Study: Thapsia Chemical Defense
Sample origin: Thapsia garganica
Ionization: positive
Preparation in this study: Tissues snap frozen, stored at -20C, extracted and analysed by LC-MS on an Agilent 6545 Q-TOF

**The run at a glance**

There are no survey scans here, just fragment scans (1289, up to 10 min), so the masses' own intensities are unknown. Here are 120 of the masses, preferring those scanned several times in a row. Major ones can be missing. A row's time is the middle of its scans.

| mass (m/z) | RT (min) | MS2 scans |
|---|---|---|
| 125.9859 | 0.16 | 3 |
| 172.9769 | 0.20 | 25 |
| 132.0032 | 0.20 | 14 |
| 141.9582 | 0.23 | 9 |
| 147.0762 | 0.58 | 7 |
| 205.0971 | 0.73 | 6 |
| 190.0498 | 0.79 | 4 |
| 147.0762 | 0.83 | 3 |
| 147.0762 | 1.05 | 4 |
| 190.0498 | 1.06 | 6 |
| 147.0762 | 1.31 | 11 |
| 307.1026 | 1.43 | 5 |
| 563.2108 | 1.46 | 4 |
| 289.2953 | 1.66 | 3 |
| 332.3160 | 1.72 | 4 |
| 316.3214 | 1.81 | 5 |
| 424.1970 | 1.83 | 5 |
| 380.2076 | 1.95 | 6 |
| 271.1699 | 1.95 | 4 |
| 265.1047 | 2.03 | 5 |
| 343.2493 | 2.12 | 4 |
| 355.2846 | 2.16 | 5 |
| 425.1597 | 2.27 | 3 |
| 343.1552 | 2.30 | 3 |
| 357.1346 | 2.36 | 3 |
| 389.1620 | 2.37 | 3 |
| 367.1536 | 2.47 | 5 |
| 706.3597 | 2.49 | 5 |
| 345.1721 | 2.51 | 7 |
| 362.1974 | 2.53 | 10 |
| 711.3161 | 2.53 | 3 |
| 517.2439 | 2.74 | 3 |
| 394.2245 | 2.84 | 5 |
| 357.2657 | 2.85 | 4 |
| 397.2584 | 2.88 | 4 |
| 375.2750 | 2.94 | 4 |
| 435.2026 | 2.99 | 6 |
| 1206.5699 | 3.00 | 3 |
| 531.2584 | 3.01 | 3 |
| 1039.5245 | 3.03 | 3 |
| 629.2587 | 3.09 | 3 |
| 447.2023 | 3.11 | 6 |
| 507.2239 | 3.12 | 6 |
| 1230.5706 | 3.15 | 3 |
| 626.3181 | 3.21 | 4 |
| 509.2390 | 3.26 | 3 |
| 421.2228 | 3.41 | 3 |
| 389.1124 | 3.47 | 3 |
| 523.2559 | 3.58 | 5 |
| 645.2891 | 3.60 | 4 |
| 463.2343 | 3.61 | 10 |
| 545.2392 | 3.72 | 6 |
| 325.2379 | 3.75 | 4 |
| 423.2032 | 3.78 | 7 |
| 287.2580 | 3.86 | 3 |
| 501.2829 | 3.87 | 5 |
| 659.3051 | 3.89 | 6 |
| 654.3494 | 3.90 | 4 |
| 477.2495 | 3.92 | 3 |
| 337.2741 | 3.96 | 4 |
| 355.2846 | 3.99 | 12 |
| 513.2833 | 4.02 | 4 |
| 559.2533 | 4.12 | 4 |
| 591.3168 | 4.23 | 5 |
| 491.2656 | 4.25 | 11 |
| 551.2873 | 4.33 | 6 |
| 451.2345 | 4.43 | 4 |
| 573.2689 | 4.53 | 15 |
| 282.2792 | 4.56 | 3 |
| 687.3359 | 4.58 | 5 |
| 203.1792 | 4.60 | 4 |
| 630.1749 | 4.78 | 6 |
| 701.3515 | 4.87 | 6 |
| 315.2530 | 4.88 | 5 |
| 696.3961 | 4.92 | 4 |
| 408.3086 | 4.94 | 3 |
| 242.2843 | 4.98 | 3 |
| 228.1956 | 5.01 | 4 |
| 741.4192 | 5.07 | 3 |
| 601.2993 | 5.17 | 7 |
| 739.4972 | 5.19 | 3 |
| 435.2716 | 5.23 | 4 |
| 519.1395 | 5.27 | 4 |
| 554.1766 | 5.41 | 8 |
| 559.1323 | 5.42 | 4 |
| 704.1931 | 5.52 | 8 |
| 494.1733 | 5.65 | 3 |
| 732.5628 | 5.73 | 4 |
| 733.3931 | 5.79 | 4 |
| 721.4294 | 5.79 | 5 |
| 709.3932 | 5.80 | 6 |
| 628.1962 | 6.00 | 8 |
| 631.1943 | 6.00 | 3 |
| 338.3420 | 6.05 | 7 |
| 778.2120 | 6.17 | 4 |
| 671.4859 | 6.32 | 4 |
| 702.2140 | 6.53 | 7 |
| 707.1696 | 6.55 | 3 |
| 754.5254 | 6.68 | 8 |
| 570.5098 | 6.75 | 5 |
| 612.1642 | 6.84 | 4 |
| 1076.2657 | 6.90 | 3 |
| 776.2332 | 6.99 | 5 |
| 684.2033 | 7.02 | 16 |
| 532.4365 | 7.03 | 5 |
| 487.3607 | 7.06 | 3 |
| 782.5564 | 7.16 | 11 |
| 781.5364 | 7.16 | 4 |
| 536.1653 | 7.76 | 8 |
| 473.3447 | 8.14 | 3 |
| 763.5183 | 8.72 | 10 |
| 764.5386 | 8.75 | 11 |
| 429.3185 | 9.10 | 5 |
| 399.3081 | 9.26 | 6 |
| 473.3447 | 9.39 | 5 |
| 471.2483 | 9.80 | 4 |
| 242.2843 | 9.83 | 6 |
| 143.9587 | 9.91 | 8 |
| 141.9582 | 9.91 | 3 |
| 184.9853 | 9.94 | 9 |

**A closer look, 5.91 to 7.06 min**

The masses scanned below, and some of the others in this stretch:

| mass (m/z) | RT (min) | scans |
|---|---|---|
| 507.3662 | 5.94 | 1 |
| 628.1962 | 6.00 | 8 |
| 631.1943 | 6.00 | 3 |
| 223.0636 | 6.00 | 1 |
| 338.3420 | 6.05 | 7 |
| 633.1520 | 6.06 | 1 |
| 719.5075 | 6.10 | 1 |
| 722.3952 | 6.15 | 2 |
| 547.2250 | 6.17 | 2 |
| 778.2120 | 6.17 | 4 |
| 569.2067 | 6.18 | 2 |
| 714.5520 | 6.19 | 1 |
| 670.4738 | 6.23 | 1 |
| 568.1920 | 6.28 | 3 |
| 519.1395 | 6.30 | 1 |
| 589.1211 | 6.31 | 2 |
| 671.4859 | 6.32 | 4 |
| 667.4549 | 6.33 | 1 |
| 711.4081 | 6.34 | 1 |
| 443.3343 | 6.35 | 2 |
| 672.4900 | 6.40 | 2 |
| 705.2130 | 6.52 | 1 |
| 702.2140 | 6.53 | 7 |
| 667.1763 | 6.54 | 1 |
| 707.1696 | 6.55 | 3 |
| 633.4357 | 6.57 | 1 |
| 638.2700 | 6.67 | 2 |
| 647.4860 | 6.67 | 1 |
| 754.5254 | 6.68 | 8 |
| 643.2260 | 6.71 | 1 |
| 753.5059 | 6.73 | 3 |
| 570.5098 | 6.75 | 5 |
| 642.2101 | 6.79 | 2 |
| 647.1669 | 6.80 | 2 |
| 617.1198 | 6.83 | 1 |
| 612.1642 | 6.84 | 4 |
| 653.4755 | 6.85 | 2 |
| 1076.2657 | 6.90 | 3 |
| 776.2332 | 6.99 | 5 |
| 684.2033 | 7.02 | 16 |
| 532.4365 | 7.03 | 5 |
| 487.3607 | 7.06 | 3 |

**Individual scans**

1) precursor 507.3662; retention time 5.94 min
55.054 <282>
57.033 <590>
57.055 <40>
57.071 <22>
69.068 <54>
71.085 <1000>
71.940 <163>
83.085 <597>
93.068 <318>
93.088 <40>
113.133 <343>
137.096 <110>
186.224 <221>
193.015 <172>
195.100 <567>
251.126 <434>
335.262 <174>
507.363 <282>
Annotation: Best ion formula, uncertain: C28H52NaO6+.
Annotated peaks: 55.054 C4H7+; 57.033 C3H5O+; 71.085 C5H11+; 83.085 C6H11+; 137.096 C9H13O+; 195.100 C11H15O3+; 251.126 C14H19O4+; 507.363 C28H52NaO6+ (precursor)

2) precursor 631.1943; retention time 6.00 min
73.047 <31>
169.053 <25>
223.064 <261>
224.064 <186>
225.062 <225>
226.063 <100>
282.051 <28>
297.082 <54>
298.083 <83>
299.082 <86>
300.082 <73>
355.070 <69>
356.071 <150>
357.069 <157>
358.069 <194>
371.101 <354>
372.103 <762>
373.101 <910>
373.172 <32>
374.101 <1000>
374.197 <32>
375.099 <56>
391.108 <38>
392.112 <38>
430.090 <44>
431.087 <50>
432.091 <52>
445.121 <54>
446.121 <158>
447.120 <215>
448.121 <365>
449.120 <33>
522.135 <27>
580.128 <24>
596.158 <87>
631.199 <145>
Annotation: Likely siloxane background ion. This scan alone may not settle the call. Confidence 0.93.

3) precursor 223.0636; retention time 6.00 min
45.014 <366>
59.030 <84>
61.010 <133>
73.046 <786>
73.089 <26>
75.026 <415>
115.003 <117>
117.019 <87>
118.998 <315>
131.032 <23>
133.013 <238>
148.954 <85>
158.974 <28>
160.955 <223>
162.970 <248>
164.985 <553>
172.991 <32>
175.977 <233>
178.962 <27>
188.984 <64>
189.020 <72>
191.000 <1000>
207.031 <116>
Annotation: Neutral losses: C6H10O5 to 61.010.

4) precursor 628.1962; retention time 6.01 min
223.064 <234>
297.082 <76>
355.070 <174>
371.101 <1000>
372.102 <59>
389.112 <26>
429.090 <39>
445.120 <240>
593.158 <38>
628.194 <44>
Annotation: Likely siloxane background ion. Confidence 0.95.

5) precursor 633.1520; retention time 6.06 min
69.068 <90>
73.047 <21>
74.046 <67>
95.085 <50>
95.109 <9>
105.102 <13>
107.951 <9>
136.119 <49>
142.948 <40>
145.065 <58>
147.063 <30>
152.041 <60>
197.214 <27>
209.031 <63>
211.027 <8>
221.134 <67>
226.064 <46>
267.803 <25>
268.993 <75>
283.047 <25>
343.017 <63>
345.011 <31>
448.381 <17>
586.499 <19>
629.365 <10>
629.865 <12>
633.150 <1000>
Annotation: Low-mass fragments fit 105.102 C4H13N2O+, 95.085 C7H11+.

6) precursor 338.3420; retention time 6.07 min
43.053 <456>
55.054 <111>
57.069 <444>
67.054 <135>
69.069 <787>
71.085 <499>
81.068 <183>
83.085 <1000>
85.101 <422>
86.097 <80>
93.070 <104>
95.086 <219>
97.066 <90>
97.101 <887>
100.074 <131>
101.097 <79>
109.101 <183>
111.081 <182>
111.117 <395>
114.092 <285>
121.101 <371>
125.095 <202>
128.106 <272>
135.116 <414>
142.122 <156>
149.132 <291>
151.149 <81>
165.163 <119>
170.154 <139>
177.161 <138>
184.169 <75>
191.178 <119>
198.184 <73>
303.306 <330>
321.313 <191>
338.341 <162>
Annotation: [M+H]+ of FA 22:1 amide, C22H43NO; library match, given at the level the spectrum supports.
Annotated peaks: 55.054 C4H7+; 57.069 C4H9+; 67.054 C5H7+; 69.069 C5H9+; 71.085 C5H11+; 83.085 C6H11+; 85.101 C6H13+; 93.070 C7H9+; 95.086 C7H11+; 97.101 C7H13+; 100.074 C5H10NO+; 109.101 C8H13+; 111.081 C7H11O+; 114.092 C6H12NO+; 121.101 C9H13+; 125.095 C8H13O+; 128.106 C7H14NO+; 135.116 C10H15+; 142.122 C8H16NO+; 149.132 C11H17+; 184.169 C11H22NO+; 198.184 C12H24NO+; 321.313 C22H41O+ (loss of NH3); 338.341 C22H44NO+ (precursor)

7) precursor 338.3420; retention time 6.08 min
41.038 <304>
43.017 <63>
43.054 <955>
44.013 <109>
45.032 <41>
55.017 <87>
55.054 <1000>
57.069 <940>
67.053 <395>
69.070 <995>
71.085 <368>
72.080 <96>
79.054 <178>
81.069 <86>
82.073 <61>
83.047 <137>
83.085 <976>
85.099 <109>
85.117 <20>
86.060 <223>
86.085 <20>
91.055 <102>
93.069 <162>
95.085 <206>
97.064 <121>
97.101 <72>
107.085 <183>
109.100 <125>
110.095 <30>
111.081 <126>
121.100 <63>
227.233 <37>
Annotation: [M+H]+ of C22H43NO. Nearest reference: FA 22:1 amide; the fit is partial. (fatty acid amide).
Annotated peaks: 41.038 C3H5+; 43.017 C2H3O+; 43.054 C3H7+; 55.017 C3H3O+; 55.054 C4H7+; 57.069 C4H9+; 67.053 C5H7+; 69.070 C5H9+; 71.085 C5H11+; 72.080 C4H10N+; 81.069 C6H9+; 83.085 C6H11+; 86.060 C4H8NO+; 93.069 C7H9+; 95.085 C7H11+; 97.064 C6H9O+; 97.101 C7H13+; 107.085 C8H11+; 109.100 C8H13+; 111.081 C7H11O+; 121.100 C9H13+

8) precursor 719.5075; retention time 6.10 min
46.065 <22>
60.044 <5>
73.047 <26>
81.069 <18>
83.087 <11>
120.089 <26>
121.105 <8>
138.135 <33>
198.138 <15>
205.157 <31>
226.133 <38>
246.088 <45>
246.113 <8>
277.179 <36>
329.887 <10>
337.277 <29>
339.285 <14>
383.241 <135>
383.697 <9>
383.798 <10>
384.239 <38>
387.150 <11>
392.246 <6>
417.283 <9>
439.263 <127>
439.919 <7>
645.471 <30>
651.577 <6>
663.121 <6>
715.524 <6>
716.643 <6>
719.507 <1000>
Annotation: Best ion formula, uncertain: C40H72NaO9+. This ion alone may not settle the call. Confidence 0.78.
Annotated peaks: 81.069 C6H9+; 205.157 C14H21O+; 226.133 C14H19NaO+•; 246.088 C14H14O4+•; 277.179 C17H25O3+; 339.285 C19H40NaO3+; 439.263 C22H40NaO7+; 719.507 C40H72NaO9+ (precursor)

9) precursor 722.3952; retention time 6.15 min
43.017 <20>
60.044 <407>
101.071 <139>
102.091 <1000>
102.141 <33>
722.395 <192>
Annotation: Low-mass fragments fit 102.091 C5H12NO+, 101.071 C4H9N2O+, 60.044 C2H6NO+.

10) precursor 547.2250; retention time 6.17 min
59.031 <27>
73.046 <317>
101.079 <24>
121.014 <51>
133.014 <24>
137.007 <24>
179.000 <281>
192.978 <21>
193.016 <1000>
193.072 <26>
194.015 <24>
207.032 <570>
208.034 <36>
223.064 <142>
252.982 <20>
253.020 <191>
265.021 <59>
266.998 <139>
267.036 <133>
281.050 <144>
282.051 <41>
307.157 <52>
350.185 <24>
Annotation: Likely siloxane background ion. Confidence 0.95.

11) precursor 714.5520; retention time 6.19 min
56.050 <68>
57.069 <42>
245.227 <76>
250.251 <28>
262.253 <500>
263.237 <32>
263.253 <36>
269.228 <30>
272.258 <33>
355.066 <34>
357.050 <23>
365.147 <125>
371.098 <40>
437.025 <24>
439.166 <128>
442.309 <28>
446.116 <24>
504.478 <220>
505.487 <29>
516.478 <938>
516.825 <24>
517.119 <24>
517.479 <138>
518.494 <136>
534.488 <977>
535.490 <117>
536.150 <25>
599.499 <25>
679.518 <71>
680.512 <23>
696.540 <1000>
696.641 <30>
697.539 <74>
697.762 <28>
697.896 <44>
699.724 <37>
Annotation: A weak lead: HexCer 34:2;O3, C40H75NO9, [M+H]+. Confidence 0.59.
Annotated peaks: 56.050 C3H6N+; 57.069 C4H9+; 504.478 C33H62NO2+; 516.478 C34H62NO2+; 518.494 C34H64NO2+; 534.488 C34H64NO3+; 696.540 C40H74NO8+ (loss of H2O)

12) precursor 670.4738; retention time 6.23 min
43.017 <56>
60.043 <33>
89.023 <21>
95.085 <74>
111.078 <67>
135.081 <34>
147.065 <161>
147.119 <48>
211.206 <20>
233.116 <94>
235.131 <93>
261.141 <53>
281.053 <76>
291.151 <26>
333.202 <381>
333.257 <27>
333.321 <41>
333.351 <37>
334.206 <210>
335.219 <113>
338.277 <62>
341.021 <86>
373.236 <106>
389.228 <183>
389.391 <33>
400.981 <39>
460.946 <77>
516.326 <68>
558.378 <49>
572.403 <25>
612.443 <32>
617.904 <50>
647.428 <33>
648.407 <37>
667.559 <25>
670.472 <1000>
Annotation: Low-mass fragments fit 135.081 C9H11O+, 95.085 C7H11+, 89.023 C3H5O3+.

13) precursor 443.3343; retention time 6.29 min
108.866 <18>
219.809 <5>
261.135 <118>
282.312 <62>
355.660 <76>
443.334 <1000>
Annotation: Best ion formula, uncertain: C23H48NaO6+. This scan alone may not settle the call.

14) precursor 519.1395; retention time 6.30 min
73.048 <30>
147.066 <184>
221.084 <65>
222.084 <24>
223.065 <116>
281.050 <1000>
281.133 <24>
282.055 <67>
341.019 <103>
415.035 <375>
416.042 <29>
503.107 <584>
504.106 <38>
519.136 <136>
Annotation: Likely siloxane background ion. Confidence 0.95.

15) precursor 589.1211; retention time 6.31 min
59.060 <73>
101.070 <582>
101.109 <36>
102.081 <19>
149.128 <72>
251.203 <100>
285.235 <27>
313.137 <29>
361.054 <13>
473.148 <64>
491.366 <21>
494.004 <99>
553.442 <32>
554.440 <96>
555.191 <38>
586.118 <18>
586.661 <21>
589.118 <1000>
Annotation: Low-mass fragments fit 149.128 C6H17N2O2+, 101.070 C4H9N2O+, 59.060 C2H7N2+.

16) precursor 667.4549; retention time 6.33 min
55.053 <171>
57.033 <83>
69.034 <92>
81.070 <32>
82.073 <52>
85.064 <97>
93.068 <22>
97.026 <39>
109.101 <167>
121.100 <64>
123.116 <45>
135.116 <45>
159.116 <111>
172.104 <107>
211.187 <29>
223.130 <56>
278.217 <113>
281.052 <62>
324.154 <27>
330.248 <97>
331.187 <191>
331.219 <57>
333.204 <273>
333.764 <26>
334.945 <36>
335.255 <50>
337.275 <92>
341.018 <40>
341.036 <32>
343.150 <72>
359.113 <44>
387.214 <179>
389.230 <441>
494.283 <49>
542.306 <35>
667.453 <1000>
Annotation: Best ion formula, uncertain: C34H68O10P+.
Annotated peaks: 57.033 C3H5O+; 69.034 C4H5O+; 81.070 C6H9+; 85.064 C5H9O+; 109.101 C8H13+; 121.100 C9H13+; 123.116 C9H15+; 135.116 C10H15+; 159.116 C12H15+; 331.187 C13H32O7P+; 333.204 C20H29O4+; 335.255 C21H35O3+; 343.150 C13H28O8P+; 387.214 C16H36O8P+; 389.230 C16H38O8P+; 667.453 C34H68O10P+ (precursor)

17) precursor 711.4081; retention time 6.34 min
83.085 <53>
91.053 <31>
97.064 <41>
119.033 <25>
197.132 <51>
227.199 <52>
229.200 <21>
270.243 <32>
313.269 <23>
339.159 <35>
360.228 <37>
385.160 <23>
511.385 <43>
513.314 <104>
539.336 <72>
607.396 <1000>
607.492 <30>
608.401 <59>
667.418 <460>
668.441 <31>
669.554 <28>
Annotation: Best ion formula, uncertain: C39H60NaO10+. Confidence 0.55.
Annotated peaks: 83.085 C6H11+; 97.064 C6H9O+; 197.132 C15H17+; 227.199 C14H27O2+; 513.314 C29H46NaO6+; 539.336 C33H47O6+; 667.418 C38H60NaO8+ (loss of CO2)

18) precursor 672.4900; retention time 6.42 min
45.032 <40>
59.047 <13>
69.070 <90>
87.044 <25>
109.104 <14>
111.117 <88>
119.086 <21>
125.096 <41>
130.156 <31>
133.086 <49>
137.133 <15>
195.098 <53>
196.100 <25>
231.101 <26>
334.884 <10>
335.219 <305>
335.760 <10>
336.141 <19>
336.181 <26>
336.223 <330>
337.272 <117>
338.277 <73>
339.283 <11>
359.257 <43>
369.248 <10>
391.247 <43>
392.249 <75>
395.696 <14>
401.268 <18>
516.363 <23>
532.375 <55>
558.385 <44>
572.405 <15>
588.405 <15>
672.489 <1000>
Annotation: Low-mass fragments fit 133.086 C6H13O3+, 125.096 C8H13O+, 87.044 C4H7O2+, 69.070 C5H9+.

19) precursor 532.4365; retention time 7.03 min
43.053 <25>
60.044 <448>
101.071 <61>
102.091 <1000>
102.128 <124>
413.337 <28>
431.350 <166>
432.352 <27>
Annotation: Precursor ion composition C33H58NO4+; no structure assigned.
Annotated peaks: 60.044 C2H6NO+; 102.091 C5H12NO+; 102.128 C6H16N+; 431.350 C28H47O3+

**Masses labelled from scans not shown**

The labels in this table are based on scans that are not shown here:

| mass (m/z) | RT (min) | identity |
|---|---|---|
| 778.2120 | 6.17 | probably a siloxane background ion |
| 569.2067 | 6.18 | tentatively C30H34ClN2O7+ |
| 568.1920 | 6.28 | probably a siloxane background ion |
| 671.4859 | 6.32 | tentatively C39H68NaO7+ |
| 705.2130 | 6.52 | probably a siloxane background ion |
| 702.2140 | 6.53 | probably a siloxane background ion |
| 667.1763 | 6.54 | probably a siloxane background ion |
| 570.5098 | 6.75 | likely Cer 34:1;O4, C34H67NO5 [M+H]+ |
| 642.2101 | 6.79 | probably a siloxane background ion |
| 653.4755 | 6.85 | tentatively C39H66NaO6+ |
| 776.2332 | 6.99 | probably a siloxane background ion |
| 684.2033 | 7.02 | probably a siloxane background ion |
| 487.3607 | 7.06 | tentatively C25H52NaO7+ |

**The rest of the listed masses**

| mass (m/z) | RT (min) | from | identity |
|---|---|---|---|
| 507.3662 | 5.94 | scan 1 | tentatively C28H52NaO6+ |
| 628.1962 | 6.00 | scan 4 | probably a siloxane background ion |
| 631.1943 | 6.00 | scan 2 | probably a siloxane background ion |
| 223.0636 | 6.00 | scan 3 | no label |
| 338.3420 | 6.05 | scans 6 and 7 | putatively FA 22:1 amide, C22H43NO [M+H]+, usually a lab contaminant |
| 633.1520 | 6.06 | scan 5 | no label |
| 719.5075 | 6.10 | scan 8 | tentatively C40H72NaO9+ |
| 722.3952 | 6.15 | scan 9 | no label |
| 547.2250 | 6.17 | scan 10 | probably a siloxane background ion |
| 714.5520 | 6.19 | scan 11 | tentatively HexCer 34:2;O3, C40H75NO9 [M+H]+ |
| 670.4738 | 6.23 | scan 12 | no label |
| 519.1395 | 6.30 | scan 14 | probably a siloxane background ion |
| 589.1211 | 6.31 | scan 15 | no label |
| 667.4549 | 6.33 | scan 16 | tentatively C34H68O10P+ |
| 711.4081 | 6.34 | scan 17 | tentatively C39H60NaO10+ |
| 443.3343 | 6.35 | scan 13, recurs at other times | tentatively C23H48NaO6+ (perhaps background, or a peak's tail) |
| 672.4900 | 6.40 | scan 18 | no label |
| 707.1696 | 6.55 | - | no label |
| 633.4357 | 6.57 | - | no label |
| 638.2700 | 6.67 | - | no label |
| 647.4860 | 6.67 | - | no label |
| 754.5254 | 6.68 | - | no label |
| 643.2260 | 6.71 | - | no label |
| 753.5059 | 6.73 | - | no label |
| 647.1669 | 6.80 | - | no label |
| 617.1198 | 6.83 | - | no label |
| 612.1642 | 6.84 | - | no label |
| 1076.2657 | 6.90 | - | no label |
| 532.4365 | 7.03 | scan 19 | C33H58NO4+ |